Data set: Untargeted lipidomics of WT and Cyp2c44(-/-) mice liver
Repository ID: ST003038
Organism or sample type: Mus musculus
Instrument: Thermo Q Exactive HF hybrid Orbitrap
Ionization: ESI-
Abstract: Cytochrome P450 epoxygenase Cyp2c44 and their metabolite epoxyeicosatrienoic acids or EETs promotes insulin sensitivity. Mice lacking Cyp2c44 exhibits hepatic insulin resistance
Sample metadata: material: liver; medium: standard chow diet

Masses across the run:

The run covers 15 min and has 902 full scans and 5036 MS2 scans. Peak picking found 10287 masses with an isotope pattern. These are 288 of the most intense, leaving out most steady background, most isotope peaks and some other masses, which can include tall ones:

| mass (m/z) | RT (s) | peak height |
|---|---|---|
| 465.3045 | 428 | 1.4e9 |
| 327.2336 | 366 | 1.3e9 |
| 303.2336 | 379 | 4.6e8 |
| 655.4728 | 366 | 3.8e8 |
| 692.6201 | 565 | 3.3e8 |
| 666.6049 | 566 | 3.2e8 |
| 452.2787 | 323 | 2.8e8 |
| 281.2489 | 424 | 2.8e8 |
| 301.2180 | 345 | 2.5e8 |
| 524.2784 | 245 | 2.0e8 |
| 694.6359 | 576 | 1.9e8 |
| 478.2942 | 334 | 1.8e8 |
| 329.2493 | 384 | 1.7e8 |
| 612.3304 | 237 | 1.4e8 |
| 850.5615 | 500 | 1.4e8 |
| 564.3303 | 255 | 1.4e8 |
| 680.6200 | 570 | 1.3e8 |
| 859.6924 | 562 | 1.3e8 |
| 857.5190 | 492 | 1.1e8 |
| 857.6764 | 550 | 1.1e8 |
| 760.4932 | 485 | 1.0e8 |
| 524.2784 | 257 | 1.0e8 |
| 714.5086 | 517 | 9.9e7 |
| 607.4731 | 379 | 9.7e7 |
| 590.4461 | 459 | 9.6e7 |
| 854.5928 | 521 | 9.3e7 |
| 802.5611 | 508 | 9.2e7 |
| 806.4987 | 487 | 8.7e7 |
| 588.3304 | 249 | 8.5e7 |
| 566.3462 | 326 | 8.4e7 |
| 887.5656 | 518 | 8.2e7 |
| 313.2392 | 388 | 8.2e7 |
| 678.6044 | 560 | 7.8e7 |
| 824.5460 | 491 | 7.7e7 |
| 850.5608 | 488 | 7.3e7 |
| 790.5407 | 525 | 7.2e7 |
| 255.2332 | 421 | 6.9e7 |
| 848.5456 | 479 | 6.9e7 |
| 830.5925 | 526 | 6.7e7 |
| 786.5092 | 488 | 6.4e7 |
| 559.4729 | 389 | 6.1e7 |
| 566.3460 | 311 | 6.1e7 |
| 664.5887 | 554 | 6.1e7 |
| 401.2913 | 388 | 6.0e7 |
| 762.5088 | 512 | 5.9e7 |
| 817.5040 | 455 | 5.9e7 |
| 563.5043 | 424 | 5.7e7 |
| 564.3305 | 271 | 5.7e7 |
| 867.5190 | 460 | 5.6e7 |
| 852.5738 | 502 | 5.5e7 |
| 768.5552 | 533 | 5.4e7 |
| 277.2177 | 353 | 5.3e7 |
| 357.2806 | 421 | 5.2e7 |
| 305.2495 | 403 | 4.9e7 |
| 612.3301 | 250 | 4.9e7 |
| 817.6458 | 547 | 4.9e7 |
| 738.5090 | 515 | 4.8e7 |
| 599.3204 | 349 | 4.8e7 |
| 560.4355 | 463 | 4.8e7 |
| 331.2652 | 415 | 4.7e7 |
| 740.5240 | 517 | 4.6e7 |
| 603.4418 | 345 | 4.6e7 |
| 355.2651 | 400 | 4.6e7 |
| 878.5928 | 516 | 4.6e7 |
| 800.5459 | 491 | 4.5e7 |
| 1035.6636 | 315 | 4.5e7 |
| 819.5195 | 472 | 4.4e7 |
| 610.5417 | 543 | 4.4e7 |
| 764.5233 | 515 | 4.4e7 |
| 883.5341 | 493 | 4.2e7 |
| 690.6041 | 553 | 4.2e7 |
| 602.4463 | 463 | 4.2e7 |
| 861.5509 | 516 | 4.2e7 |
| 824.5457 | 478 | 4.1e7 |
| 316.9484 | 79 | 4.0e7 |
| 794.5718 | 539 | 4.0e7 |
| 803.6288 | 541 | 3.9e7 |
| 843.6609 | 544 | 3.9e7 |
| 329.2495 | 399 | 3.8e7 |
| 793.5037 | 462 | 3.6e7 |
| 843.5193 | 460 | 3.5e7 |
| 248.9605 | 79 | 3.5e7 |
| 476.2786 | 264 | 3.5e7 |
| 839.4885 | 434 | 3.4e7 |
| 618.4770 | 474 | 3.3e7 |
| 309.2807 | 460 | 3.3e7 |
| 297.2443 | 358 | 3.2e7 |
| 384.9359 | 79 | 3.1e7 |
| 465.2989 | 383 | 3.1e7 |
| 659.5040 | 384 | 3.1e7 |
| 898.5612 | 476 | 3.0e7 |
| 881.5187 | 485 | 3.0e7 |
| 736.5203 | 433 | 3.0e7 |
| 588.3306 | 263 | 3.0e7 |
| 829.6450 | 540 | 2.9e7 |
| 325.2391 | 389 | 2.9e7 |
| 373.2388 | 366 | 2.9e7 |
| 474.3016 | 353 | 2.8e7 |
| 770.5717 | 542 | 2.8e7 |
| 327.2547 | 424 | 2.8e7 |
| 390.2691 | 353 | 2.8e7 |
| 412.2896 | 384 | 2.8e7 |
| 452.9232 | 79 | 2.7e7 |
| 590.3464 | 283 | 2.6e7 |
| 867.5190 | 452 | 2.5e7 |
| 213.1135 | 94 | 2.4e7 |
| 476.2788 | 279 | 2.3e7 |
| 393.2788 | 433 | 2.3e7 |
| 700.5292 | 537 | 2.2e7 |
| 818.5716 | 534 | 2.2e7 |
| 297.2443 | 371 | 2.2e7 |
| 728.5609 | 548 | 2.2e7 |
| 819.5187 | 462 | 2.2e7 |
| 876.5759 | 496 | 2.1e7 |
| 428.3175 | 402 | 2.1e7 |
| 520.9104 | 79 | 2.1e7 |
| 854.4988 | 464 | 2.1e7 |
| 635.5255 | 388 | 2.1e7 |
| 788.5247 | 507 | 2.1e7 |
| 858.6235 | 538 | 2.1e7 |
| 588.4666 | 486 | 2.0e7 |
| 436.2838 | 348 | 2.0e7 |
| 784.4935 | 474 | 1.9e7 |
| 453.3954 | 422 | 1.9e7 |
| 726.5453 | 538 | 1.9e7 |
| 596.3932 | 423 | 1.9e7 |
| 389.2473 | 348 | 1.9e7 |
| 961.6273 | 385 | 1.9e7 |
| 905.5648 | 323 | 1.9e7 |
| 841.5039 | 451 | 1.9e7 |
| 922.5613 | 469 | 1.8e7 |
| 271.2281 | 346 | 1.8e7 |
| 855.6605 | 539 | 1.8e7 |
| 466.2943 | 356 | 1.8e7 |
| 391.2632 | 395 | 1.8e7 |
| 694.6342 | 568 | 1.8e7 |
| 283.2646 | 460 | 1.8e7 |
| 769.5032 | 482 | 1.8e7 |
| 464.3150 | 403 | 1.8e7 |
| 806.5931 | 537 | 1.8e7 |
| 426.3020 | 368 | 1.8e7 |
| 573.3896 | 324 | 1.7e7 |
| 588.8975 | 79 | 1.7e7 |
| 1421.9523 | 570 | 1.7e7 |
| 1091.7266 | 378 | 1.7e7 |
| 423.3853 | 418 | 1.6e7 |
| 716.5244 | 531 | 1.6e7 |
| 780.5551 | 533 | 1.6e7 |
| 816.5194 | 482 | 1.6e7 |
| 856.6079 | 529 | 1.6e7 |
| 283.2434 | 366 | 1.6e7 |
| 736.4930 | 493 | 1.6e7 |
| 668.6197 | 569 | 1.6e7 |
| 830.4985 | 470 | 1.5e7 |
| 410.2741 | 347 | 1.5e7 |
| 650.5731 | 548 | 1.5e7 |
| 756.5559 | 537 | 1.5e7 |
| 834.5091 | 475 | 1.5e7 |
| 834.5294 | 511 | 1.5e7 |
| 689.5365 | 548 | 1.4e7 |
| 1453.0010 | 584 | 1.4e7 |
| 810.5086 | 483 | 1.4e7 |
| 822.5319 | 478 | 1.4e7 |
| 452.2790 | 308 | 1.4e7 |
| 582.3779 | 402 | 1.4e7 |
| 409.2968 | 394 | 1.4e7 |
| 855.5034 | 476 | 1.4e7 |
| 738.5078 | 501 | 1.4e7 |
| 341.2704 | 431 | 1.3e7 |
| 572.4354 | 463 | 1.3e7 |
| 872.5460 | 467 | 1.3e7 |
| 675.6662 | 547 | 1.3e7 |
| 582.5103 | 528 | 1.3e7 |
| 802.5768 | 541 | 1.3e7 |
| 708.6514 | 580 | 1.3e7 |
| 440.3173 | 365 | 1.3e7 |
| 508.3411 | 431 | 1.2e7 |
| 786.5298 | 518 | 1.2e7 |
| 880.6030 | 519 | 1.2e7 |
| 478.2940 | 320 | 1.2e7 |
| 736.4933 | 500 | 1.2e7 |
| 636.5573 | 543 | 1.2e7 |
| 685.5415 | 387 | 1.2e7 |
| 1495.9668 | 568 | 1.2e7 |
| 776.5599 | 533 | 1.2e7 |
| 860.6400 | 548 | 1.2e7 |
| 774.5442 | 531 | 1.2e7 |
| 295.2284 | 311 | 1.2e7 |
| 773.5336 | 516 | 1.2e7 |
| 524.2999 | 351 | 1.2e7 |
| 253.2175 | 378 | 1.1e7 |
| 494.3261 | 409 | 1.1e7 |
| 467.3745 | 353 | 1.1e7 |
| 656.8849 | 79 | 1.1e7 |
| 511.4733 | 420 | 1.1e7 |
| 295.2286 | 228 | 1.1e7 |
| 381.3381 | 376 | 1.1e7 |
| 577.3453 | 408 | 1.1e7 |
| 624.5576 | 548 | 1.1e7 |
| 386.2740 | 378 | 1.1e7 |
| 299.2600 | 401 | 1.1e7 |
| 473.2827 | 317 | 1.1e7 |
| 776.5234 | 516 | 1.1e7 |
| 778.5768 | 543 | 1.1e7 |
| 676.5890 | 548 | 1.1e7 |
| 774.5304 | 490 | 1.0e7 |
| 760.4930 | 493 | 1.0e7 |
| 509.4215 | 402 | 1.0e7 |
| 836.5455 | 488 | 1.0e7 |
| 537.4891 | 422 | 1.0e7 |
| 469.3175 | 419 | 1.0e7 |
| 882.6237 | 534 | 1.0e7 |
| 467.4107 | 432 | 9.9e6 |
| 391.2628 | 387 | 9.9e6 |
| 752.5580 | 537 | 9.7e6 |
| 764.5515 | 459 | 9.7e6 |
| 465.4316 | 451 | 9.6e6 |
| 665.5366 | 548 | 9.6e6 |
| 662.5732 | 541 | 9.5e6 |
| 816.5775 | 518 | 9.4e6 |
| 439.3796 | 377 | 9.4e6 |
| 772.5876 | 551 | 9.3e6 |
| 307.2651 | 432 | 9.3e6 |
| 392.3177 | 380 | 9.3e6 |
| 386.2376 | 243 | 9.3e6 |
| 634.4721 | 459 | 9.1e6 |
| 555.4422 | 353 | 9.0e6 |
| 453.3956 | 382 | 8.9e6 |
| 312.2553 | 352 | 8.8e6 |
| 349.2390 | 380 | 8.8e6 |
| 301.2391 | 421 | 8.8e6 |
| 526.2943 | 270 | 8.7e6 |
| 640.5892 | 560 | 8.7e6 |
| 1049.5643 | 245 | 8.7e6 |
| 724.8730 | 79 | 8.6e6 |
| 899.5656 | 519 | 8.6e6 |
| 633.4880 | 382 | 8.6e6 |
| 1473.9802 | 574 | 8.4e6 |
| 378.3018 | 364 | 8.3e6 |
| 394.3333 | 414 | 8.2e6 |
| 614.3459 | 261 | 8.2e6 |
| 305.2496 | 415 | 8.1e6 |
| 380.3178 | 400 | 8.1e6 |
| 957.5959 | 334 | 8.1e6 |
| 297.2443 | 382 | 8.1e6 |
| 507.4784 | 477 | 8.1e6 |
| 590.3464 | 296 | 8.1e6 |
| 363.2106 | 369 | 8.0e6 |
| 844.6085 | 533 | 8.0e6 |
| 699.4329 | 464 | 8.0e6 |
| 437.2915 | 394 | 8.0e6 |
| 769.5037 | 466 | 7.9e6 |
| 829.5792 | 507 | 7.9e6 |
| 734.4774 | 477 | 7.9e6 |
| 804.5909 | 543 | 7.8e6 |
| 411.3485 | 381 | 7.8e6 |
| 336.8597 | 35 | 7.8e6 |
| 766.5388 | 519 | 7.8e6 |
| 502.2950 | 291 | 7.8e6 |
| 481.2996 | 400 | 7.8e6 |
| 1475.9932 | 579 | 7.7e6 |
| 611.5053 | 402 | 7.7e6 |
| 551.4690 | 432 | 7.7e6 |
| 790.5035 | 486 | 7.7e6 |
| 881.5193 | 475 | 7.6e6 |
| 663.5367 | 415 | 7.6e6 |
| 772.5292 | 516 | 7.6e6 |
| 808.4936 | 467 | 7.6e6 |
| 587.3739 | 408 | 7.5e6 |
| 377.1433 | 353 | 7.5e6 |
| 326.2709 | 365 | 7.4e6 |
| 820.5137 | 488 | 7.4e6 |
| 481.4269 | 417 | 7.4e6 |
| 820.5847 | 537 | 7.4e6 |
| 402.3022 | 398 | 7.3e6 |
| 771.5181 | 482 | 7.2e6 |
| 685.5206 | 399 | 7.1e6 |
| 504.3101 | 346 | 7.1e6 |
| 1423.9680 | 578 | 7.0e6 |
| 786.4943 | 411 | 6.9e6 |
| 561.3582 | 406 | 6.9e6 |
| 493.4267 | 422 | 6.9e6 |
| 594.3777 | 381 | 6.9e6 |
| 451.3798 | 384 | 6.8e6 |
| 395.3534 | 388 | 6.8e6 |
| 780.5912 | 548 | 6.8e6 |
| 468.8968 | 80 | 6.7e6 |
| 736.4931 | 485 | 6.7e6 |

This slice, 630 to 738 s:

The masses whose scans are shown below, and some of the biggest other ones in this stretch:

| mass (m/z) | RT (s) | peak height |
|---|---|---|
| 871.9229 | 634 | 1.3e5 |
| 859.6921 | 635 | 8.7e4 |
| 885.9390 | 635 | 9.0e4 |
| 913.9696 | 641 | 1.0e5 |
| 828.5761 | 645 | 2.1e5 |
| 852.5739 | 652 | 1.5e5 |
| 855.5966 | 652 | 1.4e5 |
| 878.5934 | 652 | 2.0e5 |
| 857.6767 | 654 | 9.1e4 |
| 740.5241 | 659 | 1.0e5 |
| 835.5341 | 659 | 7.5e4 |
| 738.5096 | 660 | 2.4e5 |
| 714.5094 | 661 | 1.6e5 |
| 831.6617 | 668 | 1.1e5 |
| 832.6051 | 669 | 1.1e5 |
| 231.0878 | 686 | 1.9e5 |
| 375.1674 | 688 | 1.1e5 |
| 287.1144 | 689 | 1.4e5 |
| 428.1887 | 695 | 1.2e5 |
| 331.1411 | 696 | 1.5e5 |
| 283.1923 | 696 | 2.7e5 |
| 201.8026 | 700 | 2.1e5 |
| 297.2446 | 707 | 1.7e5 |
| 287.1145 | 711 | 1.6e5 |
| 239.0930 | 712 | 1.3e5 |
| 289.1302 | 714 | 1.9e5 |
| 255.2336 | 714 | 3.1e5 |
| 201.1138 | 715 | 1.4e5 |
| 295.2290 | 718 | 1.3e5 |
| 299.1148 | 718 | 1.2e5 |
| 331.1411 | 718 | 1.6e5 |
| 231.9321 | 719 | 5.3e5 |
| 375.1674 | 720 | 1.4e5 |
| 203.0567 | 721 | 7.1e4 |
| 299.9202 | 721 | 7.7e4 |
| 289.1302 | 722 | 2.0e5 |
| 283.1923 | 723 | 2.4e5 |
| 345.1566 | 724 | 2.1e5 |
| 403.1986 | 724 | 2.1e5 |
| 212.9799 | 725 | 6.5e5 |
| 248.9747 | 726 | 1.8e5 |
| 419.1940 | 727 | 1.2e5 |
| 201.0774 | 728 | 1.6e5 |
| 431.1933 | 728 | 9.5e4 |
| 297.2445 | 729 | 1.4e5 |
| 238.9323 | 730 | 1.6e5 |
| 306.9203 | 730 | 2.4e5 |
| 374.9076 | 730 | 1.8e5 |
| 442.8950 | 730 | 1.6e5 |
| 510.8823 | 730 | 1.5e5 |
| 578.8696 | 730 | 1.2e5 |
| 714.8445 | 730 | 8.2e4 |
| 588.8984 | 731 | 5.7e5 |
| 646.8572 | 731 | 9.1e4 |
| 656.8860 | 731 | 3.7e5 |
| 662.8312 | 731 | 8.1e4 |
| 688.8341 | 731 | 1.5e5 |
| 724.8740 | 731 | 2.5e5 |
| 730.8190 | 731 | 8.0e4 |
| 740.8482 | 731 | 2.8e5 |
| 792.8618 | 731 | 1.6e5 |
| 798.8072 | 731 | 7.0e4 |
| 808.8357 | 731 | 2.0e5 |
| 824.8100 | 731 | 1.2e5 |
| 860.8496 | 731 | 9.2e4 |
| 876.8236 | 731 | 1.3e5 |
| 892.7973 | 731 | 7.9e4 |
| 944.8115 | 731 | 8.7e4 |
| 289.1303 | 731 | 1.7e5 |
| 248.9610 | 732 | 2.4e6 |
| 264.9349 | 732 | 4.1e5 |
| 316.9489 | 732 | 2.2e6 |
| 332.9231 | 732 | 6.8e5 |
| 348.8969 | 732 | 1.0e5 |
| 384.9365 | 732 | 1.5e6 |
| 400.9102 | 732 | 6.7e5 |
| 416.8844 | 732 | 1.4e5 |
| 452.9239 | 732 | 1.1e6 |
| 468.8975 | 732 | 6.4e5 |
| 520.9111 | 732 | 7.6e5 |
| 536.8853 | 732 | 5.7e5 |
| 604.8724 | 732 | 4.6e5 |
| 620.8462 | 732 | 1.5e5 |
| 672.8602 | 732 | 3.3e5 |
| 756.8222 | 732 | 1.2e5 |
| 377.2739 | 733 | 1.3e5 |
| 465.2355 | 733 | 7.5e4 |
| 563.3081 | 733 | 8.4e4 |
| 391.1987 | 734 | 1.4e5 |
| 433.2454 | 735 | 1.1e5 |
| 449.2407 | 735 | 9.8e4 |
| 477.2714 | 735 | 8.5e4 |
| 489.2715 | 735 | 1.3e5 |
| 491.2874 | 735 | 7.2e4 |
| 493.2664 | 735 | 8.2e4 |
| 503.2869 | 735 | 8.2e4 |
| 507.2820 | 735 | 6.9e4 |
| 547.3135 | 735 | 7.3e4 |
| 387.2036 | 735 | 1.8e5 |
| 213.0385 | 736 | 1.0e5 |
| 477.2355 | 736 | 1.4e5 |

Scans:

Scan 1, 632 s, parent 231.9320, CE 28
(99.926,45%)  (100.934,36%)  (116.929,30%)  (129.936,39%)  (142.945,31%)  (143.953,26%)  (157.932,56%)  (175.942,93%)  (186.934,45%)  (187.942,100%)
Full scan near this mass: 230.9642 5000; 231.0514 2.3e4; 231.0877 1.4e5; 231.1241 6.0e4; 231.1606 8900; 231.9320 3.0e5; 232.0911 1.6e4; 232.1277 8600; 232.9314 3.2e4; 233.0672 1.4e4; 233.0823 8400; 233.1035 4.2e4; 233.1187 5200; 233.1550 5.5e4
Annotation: Likely inorganic or metal-containing ion.

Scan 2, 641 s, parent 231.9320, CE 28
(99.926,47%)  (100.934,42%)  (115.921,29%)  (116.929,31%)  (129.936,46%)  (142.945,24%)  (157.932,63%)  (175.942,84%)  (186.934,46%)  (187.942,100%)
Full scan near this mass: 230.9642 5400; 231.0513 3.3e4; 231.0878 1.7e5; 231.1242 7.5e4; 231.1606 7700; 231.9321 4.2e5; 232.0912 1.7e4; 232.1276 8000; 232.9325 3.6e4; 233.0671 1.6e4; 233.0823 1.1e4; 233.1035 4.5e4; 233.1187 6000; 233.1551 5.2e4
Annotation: Likely inorganic or metal-containing ion.

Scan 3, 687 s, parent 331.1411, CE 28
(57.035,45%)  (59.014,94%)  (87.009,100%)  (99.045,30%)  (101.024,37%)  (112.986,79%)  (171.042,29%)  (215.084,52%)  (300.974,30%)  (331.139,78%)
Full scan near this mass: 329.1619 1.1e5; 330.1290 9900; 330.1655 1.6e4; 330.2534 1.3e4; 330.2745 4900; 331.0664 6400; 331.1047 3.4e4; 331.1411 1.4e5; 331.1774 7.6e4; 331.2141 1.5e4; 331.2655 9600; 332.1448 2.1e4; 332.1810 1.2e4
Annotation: Tentative composition C15H23O8-. Another ion of the same compound would help confirm this. The spectrum may be mixed.
Peak formulas, by exact mass:
- 57.035 = C3H5O-
- 59.014 = C2H3O2-
- 87.009 = C3H3O3-
- 99.045 = C5H7O2-
- 101.024 = C4H5O3-
- 331.139 = precursor

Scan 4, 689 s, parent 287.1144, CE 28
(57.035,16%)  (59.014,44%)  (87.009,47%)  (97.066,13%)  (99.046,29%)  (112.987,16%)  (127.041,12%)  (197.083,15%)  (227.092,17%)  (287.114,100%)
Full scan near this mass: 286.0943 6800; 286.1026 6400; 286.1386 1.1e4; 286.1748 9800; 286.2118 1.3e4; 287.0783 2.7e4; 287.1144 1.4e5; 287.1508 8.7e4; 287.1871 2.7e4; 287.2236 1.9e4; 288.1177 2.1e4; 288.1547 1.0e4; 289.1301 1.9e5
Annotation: Tentative composition C13H19O7-. The spectrum may be mixed.
Peak formulas, by exact mass:
- 57.035 = C3H5O-
- 59.014 = C2H3O2-
- 87.009 = C3H3O3-
- 97.066 = C6H9O-
- 99.046 = C5H7O2-
- 127.041 = C6H7O3-
- 197.083 = C10H13O4-
- 227.092 = C11H15O5-
- 287.114 = precursor

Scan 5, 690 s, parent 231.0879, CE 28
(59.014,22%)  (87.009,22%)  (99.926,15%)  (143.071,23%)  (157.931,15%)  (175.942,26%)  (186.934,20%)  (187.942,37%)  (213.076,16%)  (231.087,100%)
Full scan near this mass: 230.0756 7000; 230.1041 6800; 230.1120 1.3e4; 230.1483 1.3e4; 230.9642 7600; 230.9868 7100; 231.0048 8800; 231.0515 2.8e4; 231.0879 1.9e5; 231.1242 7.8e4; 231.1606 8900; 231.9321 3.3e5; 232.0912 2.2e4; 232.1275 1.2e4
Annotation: Tentative composition C10H15O6-. This spectrum alone may not be enough to confirm it.

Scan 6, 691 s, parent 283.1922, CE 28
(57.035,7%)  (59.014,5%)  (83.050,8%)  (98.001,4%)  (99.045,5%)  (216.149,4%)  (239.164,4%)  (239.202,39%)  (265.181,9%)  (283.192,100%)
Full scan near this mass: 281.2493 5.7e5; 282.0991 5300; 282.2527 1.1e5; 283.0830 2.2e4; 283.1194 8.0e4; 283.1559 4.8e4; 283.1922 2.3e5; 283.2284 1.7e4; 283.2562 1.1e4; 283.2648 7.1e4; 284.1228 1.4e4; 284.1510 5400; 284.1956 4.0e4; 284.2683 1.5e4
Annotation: Likely formula C16H28O4 ([M-H]-, ion C16H27O4-). The spectrum may be mixed.
Peak formulas, by exact mass:
- 57.035 = C3H5O-
- 59.014 = C2H3O2-
- 83.050 = C5H7O-
- 98.001 = C4H2O3-•
- 99.045 = C5H7O2-
- 239.202 = C15H27O2-
- 265.181 = C16H25O3-
- 283.192 = precursor

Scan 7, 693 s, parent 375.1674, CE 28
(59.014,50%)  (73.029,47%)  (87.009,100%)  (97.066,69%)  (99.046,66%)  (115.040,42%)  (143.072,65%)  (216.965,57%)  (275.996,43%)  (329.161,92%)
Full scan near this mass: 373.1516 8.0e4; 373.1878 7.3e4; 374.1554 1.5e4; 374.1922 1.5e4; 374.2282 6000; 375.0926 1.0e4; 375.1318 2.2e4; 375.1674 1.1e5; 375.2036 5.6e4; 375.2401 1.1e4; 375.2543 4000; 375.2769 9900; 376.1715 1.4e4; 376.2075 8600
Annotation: Tentative composition C17H27O9-.
Peak formulas, by exact mass:
- 59.014 = C2H3O2-
- 73.029 = C3H5O2-
- 87.009 = C3H3O3-
- 97.066 = C6H9O-
- 99.046 = C5H7O2-
- 115.040 = C5H7O3-
- 143.072 = C7H11O3-
- 329.161 = C16H25O7-

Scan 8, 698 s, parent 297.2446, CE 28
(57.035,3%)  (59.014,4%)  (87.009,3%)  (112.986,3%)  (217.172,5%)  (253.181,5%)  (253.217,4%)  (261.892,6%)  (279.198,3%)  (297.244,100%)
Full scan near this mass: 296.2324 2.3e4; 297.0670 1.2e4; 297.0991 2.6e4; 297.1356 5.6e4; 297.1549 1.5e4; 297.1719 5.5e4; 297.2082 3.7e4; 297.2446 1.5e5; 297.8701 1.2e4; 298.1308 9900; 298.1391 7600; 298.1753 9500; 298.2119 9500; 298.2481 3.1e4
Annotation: Tentative composition C18H33O3-. The spectrum may be mixed.

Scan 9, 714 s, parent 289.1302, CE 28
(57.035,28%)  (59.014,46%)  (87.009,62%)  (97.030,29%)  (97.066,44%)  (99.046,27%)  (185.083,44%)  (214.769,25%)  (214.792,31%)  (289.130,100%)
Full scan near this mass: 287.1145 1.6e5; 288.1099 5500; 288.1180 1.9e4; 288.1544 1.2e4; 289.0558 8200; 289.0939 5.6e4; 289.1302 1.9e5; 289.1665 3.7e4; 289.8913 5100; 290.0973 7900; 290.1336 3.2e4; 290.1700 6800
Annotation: Tentative composition C13H21O7-.
Peak formulas, by exact mass:
- 57.035 = C3H5O-
- 59.014 = C2H3O2-
- 87.009 = C3H3O3-
- 97.030 = C5H5O2-
- 97.066 = C6H9O-
- 99.046 = C5H7O2-
- 185.083 = C9H13O4-
- 289.130 = precursor

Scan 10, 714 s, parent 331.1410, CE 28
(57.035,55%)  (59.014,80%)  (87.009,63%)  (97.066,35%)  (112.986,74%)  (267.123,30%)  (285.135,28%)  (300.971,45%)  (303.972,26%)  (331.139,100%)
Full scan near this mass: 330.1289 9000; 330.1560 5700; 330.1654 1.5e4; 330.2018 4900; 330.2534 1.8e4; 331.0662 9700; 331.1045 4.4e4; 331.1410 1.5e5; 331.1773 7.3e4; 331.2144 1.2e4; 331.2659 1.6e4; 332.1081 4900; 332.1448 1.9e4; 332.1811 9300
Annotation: Tentative composition C15H23O8-. This scan alone may not settle the call. The spectrum may be mixed.
Peak formulas, by exact mass:
- 57.035 = C3H5O-
- 59.014 = C2H3O2-
- 87.009 = C3H3O3-
- 97.066 = C6H9O-
- 285.135 = C14H21O6-
- 331.139 = precursor

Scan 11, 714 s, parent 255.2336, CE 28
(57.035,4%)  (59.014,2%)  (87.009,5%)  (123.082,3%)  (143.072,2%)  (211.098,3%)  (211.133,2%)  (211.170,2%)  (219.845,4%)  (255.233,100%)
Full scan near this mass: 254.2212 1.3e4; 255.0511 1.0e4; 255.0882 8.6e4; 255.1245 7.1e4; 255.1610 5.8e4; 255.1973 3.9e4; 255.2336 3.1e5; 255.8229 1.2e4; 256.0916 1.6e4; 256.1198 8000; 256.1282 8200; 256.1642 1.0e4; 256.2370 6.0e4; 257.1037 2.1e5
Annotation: Likely formula C16H32O2 ([M-H]-, ion C16H31O2-).

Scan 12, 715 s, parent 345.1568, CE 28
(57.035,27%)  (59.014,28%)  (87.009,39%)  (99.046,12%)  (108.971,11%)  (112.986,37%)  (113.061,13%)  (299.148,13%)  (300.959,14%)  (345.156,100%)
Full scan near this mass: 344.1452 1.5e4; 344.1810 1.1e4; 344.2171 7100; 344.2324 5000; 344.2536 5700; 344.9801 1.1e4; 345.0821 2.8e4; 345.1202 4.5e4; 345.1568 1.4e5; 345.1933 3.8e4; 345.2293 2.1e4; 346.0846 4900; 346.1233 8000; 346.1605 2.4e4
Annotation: Probably not a sample metabolite as such: magnesium adduct ion, MgC15H28NO4Cl-. The spectrum may be mixed.

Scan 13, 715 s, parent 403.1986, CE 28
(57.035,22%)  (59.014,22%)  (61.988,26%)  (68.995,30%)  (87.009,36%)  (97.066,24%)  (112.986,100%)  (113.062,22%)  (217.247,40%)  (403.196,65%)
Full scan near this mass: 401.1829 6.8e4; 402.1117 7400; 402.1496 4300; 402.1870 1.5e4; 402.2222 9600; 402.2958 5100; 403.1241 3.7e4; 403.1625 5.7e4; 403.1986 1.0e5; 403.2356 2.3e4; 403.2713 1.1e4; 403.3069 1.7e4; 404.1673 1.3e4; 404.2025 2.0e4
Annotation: Tentative composition C19H31O9-. This spectrum alone may not be enough to confirm it. Much of the strong signal is not assigned to this ion. The spectrum may be mixed.

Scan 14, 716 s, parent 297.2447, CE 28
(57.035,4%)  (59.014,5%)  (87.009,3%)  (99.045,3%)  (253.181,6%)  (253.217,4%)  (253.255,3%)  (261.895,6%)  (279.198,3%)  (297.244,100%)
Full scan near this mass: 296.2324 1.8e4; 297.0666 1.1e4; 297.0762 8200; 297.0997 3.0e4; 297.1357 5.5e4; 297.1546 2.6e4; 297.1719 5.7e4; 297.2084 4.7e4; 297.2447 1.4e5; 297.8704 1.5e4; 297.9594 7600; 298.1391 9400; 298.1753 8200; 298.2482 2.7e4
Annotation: Tentative composition C18H33O3-. The spectrum may be mixed.
Peak formulas, by exact mass:
- 57.035 = C3H5O-
- 59.014 = C2H3O2-
- 87.009 = C3H3O3-
- 99.045 = C5H7O2-
- 253.181 = C15H25O3-
- 253.255 = C17H33O-
- 297.244 = precursor

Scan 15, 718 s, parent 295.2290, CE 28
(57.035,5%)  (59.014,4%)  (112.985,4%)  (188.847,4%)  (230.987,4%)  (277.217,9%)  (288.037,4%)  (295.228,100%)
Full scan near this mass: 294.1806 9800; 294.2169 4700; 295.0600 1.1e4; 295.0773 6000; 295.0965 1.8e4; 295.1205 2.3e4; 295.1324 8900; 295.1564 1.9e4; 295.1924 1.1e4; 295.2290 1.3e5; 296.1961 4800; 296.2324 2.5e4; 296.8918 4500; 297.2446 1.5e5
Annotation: Tentative composition C18H31O3-.
Peak formulas, by exact mass:
- 57.035 = C3H5O-
- 59.014 = C2H3O2-
- 277.217 = C18H29O2-
- 295.228 = precursor

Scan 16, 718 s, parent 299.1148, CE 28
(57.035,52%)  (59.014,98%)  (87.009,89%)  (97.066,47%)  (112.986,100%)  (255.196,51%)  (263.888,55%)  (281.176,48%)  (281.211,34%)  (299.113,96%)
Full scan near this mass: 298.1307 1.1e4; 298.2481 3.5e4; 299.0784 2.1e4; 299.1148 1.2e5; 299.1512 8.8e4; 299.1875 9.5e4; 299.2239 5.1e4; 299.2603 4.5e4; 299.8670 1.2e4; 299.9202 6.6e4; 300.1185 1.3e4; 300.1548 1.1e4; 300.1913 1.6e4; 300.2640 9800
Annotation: Tentative composition C14H19O7-. This spectrum alone may not be enough to confirm it. The spectrum may be mixed.

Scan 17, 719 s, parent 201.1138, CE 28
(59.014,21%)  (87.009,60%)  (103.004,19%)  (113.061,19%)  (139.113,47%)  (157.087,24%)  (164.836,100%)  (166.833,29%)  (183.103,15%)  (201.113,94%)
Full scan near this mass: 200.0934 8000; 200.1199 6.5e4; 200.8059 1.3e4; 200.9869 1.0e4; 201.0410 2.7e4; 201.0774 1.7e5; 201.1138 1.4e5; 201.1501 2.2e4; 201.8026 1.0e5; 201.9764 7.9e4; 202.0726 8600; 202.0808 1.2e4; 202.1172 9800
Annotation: The ion is C10H17O4-. The spectrum may be mixed.
Peak formulas, by exact mass:
- 59.014 = C2H3O2-
- 87.009 = C3H3O3-
- 103.004 = C3H3O4-
- 113.061 = C6H9O2-
- 139.113 = C9H15O-
- 157.087 = C8H13O3-
- 183.103 = C10H15O3-
- 201.113 = precursor

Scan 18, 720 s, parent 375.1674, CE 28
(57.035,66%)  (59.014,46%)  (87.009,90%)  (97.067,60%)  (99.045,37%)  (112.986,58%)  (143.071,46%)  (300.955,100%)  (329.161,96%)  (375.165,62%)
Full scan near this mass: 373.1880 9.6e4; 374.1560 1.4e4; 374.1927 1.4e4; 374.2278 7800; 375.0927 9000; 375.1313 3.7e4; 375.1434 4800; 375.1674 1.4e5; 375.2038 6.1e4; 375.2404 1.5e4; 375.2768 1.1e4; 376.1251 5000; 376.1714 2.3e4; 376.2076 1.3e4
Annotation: Tentative composition C17H27O9-. Another ion of the same compound would help confirm this.
Peak formulas, by exact mass:
- 57.035 = C3H5O-
- 59.014 = C2H3O2-
- 87.009 = C3H3O3-
- 97.067 = C6H9O-
- 99.045 = C5H7O2-
- 143.071 = C7H11O3-
- 329.161 = C16H25O7-
- 375.165 = precursor

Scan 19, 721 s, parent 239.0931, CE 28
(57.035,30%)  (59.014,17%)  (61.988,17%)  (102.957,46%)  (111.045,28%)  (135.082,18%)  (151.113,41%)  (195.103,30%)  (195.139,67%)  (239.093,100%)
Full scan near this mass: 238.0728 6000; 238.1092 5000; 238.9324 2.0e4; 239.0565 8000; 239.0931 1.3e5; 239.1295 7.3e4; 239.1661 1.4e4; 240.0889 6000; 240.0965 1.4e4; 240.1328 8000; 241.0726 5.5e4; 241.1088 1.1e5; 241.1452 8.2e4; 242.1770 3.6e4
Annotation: Tentative composition C12H15O5-.
Peak formulas, by exact mass:
- 57.035 = C3H5O-
- 59.014 = C2H3O2-
- 111.045 = C6H7O2-
- 135.082 = C9H11O-
- 151.113 = C10H15O-
- 195.103 = C11H15O3-
- 239.093 = precursor

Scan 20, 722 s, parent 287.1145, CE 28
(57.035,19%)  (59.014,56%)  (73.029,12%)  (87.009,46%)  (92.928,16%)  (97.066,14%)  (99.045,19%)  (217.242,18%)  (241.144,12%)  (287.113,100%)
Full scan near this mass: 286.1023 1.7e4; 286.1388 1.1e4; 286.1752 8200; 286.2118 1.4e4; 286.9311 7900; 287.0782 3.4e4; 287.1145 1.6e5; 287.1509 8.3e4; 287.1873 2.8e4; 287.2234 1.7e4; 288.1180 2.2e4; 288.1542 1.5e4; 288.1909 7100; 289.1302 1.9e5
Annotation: Tentative composition C13H19O7-. The spectrum may be mixed.
Peak formulas, by exact mass:
- 57.035 = C3H5O-
- 59.014 = C2H3O2-
- 87.009 = C3H3O3-
- 97.066 = C6H9O-
- 99.045 = C5H7O2-
- 287.113 = precursor

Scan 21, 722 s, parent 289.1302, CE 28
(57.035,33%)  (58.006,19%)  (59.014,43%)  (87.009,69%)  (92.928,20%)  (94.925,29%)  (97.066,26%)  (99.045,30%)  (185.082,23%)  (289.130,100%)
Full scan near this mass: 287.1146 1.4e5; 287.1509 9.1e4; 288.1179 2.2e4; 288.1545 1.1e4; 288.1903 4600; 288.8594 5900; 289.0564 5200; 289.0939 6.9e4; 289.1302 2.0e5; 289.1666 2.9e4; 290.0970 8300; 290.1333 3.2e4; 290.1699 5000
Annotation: Tentative composition C13H21O7-.
Peak formulas, by exact mass:
- 57.035 = C3H5O-
- 59.014 = C2H3O2-
- 87.009 = C3H3O3-
- 97.066 = C6H9O-
- 99.045 = C5H7O2-
- 185.082 = C9H13O4-
- 289.130 = precursor

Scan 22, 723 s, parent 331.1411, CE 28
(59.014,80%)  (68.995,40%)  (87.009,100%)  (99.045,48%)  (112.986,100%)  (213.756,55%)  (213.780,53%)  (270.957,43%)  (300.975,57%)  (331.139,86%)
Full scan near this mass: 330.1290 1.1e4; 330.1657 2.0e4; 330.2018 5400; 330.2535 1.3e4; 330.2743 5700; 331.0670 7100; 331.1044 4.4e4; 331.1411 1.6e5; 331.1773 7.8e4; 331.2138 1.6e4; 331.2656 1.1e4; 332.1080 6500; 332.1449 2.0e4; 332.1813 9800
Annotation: Tentative composition C15H23O8-. This scan alone may not settle the call. The spectrum may be mixed.

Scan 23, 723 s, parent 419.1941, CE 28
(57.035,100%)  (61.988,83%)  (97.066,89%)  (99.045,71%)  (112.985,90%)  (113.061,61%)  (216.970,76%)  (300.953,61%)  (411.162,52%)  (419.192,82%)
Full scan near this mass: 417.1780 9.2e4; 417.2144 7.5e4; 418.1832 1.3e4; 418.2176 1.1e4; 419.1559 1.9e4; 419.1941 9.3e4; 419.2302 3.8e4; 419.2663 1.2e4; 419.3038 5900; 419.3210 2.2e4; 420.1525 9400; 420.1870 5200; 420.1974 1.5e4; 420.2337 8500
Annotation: Tentative composition C19H31O10-. This scan alone may not settle the call. Much of the strong signal is not assigned to this ion. The spectrum may be mixed.

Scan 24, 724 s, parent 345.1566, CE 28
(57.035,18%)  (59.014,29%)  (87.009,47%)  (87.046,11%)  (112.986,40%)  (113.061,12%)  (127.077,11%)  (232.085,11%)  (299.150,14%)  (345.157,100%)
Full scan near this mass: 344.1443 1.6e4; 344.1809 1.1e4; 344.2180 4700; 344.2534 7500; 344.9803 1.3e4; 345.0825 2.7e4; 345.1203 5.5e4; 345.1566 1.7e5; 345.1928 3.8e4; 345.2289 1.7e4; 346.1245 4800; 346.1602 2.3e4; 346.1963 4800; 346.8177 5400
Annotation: Probably not a sample metabolite as such: magnesium adduct ion, MgC15H28NO4Cl-.

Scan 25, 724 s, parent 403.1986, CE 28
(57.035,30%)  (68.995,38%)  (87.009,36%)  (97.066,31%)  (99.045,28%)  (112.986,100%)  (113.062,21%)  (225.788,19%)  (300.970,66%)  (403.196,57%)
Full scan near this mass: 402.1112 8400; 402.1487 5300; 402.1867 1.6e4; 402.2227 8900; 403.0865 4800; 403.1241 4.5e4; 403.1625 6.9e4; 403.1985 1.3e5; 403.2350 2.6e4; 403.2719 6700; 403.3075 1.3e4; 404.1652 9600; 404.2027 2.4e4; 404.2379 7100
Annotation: Tentative composition C19H31O9-. This spectrum alone may not be enough to confirm it. Much of the strong signal is not assigned to this ion. The spectrum may be mixed.

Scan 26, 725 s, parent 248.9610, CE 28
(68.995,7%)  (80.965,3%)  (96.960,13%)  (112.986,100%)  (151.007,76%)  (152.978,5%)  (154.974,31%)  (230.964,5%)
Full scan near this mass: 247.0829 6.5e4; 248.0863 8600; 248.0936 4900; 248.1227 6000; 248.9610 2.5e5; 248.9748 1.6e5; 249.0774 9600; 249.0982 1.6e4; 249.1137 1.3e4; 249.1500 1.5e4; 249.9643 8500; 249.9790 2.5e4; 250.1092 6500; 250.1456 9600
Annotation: Likely inorganic or metal-containing ion.

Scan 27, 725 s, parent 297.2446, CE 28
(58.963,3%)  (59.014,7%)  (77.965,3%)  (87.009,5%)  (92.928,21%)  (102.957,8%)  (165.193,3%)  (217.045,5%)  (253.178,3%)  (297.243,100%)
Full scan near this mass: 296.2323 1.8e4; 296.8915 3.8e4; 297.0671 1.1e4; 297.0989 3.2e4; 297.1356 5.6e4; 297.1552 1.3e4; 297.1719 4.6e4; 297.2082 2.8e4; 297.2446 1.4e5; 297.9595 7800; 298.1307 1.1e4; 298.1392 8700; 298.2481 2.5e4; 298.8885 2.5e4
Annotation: Tentative composition C18H33O3-. This scan alone may not settle the call. The spectrum may be mixed.

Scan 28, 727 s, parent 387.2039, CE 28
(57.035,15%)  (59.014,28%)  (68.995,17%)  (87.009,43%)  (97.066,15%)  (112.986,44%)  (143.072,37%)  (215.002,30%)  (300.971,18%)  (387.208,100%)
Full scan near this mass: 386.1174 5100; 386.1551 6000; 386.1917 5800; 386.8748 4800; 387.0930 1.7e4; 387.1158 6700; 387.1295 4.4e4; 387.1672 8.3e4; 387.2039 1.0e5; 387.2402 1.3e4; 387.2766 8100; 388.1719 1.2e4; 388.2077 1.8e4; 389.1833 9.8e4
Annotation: By mass alone: 143.072 C7H11O3-, 97.066 C6H9O-, 87.009 C3H3O3-, 59.014 C2H3O2-, 57.035 C3H5O-. No confident formula. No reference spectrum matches. The spectrum may be mixed.

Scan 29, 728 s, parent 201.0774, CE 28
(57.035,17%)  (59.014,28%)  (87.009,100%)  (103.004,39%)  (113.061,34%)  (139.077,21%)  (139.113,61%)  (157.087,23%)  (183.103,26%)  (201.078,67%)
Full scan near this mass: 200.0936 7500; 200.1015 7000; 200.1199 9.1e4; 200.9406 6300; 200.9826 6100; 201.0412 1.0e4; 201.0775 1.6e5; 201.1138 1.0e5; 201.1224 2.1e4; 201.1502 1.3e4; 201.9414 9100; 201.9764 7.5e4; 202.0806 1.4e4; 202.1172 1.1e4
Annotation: Likely formula C9H14O5 ([M-H]-, ion C9H13O5-). The spectrum may be mixed.
Peak formulas, by exact mass:
- 57.035 = C3H5O-
- 59.014 = C2H3O2-
- 87.009 = C3H3O3-
- 103.004 = C3H3O4-
- 113.061 = C6H9O2-
- 139.077 = C8H11O2-
- 157.087 = C8H13O3-
- 201.078 = precursor

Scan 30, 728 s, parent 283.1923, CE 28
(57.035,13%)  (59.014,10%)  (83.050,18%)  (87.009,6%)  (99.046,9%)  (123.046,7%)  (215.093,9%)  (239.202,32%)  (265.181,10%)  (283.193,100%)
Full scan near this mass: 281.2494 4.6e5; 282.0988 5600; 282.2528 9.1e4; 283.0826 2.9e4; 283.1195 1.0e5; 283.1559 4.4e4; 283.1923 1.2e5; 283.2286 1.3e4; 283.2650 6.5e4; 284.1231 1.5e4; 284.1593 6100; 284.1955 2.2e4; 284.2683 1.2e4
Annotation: Likely formula C16H28O4 ([M-H]-, ion C16H27O4-). The spectrum may be mixed.
Peak formulas, by exact mass:
- 57.035 = C3H5O-
- 59.014 = C2H3O2-
- 83.050 = C5H7O-
- 87.009 = C3H3O3-
- 99.046 = C5H7O2-
- 123.046 = C7H7O2-
- 239.202 = C15H27O2-
- 265.181 = C16H25O3-
- 283.193 = precursor

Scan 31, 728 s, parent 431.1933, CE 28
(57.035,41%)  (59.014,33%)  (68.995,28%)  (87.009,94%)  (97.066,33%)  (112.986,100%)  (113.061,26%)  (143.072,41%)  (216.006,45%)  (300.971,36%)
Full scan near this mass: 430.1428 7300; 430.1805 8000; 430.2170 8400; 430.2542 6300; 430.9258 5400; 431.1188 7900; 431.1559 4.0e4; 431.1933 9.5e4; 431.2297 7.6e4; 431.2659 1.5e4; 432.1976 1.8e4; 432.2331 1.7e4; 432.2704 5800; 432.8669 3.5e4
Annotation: Tentative composition C20H31O10-. The spectrum may be mixed.
Peak formulas, by exact mass:
- 57.035 = C3H5O-
- 59.014 = C2H3O2-
- 87.009 = C3H3O3-
- 97.066 = C6H9O-
- 113.061 = C6H9O2-
- 143.072 = C7H11O3-

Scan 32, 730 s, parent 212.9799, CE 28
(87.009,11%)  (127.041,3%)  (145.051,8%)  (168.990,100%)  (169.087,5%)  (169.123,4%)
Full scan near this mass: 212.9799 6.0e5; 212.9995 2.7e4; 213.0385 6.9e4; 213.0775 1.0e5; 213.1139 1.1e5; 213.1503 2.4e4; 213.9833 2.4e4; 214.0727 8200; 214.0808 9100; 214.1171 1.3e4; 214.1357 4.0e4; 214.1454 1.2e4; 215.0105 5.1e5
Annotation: [M-H]- of C4HF7O2; best candidate, uncertain: PFBA, O=C(O)C(F)(F)C(F)(F)C(F)(F)F.
Peak formulas, by exact mass:
- 168.990 = C3F7-
Ranked candidates for C4HF7O2 [M-H]-:
- PFBA, O=C(O)C(F)(F)C(F)(F)C(F)(F)F (0.57)
- other (0.43)

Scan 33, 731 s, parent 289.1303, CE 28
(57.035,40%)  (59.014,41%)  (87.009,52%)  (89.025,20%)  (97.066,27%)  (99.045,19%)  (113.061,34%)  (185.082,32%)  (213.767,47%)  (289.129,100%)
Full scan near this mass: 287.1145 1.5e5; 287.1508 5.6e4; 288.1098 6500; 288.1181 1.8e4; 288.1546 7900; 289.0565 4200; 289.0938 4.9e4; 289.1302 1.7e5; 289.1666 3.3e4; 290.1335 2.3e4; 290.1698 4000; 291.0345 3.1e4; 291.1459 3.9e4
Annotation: Tentative composition C13H21O7-.
Peak formulas, by exact mass:
- 57.035 = C3H5O-
- 59.014 = C2H3O2-
- 87.009 = C3H3O3-
- 89.025 = C3H5O3-
- 97.066 = C6H9O-
- 99.045 = C5H7O2-
- 113.061 = C6H9O2-
- 185.082 = C9H13O4-
- 289.129 = precursor

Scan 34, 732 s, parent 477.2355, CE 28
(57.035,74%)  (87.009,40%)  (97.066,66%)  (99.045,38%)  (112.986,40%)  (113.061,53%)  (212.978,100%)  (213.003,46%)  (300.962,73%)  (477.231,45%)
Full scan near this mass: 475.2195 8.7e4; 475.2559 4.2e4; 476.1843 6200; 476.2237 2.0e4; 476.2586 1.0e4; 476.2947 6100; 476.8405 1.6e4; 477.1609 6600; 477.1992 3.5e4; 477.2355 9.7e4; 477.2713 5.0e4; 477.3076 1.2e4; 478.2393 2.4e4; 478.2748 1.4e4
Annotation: Tentative composition C22H37O11-. Another ion of the same compound would help confirm this. The spectrum may be mixed.

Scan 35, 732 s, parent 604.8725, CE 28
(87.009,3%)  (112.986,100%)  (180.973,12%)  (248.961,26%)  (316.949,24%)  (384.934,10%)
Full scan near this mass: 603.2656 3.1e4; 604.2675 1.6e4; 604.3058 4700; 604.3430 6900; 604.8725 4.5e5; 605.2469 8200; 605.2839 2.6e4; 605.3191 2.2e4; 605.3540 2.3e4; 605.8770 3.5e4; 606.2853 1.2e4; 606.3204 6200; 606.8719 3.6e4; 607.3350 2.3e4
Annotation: Likely inorganic or metal-containing ion.

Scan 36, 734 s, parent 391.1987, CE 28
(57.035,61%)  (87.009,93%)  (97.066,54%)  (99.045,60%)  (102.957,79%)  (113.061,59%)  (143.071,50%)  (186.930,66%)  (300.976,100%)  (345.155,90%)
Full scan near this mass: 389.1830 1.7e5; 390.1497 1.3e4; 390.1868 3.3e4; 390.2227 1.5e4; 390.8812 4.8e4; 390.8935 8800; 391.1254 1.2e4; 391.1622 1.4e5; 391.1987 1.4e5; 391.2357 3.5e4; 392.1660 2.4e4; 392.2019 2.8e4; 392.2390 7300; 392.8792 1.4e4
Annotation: By mass alone: 143.071 C7H11O3-, 113.061 C6H9O2-, 99.045 C5H7O2-, 97.066 C6H9O-, 87.009 C3H3O3-, 57.035 C3H5O-. No confident formula. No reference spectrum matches. The spectrum may be mixed.

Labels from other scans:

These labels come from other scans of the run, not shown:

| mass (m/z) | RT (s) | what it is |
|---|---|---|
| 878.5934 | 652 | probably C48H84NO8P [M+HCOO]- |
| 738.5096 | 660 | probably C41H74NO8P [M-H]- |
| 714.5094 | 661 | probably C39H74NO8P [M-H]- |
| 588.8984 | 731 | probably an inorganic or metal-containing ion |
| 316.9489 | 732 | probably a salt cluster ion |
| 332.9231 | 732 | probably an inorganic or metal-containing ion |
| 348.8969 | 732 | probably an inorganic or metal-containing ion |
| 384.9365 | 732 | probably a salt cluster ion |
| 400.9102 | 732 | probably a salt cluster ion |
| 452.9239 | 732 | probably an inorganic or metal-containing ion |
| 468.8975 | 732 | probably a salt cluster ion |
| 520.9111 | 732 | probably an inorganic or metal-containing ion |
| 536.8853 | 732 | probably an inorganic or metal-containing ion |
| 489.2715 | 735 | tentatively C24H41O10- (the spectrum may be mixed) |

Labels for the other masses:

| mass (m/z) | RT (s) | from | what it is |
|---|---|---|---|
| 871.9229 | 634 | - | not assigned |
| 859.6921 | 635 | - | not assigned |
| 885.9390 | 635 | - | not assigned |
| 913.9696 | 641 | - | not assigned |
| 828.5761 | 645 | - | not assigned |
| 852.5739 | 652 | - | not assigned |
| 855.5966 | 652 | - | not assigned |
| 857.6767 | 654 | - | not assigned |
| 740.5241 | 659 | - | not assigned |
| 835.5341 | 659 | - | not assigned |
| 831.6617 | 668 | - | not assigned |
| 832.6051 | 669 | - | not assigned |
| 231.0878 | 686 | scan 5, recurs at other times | tentatively C10H15O6- (perhaps background, or a peak's tail) |
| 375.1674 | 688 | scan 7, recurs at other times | tentatively C17H27O9- (perhaps background, or a peak's tail) |
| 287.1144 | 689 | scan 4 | tentatively C13H19O7- (the spectrum may be mixed) |
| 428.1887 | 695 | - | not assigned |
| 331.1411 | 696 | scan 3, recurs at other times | tentatively C15H23O8- (the spectrum may be mixed) (perhaps background, or a peak's tail) |
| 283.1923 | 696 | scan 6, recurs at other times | probably C16H28O4 [M-H]- (the spectrum may be mixed) (perhaps background, or a peak's tail) |
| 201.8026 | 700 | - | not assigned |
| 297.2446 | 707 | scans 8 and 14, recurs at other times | tentatively C18H33O3- (the spectrum may be mixed) (perhaps background, or a peak's tail) |
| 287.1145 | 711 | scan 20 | tentatively C13H19O7- (the spectrum may be mixed) |
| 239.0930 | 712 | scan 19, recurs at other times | tentatively C12H15O5- (perhaps background, or a peak's tail) |
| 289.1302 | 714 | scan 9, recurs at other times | tentatively C13H21O7- (perhaps background, or a peak's tail) |
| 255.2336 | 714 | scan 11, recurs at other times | probably C16H32O2 [M-H]- (perhaps background, or a peak's tail) |
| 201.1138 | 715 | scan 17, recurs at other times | C10H17O4- (the spectrum may be mixed) (perhaps background, or a peak's tail) |
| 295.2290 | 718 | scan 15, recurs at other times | tentatively C18H31O3- (perhaps background, or a peak's tail) |
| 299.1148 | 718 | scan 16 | tentatively C14H19O7- (the spectrum may be mixed) |
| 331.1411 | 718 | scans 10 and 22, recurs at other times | tentatively C15H23O8- (the spectrum may be mixed) (perhaps background, or a peak's tail) |
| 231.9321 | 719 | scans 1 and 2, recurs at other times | probably an inorganic or metal-containing ion (perhaps background, or a peak's tail) |
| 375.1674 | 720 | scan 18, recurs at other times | tentatively C17H27O9- (perhaps background, or a peak's tail) |
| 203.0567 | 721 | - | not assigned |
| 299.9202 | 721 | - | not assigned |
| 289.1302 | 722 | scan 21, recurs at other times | tentatively C13H21O7- (perhaps background, or a peak's tail) |
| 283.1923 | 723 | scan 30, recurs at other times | probably C16H28O4 [M-H]- (the spectrum may be mixed) (perhaps background, or a peak's tail) |
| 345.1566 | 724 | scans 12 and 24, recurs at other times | probably a magnesium adduct ion (perhaps background, or a peak's tail) |
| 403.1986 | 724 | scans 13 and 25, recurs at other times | tentatively C19H31O9- (the spectrum may be mixed) (perhaps background, or a peak's tail) |
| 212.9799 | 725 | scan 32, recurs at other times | tentatively PFBA, C4HF7O2 [M-H]-, usually a lab contaminant (perhaps background, or a peak's tail) |
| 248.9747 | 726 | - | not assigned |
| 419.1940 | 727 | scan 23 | tentatively C19H31O10- (the spectrum may be mixed) |
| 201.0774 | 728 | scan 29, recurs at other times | probably C9H14O5 [M-H]- (the spectrum may be mixed) (perhaps background, or a peak's tail) |
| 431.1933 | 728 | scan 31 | tentatively C20H31O10- (the spectrum may be mixed) |
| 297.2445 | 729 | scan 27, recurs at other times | tentatively C18H33O3- (the spectrum may be mixed) (perhaps background, or a peak's tail) |
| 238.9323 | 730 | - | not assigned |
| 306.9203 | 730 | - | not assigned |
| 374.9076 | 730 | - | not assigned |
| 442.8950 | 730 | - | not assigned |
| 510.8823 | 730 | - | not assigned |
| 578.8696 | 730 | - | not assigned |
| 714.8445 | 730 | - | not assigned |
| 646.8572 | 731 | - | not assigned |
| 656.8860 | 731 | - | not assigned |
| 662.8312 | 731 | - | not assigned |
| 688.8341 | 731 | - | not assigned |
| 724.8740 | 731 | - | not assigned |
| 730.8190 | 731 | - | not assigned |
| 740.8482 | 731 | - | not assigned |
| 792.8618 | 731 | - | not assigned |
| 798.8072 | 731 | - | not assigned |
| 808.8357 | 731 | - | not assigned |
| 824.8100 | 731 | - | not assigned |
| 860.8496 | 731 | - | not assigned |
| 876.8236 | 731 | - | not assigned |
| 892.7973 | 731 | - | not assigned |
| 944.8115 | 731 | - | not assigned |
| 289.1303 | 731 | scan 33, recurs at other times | tentatively C13H21O7- (perhaps background, or a peak's tail) |
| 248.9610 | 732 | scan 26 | probably an inorganic or metal-containing ion |
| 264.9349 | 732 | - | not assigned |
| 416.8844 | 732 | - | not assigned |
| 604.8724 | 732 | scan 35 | probably an inorganic or metal-containing ion |
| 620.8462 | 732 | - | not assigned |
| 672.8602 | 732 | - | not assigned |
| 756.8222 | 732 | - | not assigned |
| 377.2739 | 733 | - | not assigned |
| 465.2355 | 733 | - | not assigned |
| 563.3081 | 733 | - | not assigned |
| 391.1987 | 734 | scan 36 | not assigned |
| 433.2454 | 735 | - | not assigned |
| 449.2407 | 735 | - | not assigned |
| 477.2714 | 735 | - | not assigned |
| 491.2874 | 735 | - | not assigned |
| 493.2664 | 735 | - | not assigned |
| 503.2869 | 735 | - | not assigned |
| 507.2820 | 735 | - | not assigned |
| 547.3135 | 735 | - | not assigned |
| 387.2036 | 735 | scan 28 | not assigned |
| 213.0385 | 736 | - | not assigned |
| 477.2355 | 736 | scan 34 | tentatively C22H37O11- (the spectrum may be mixed) |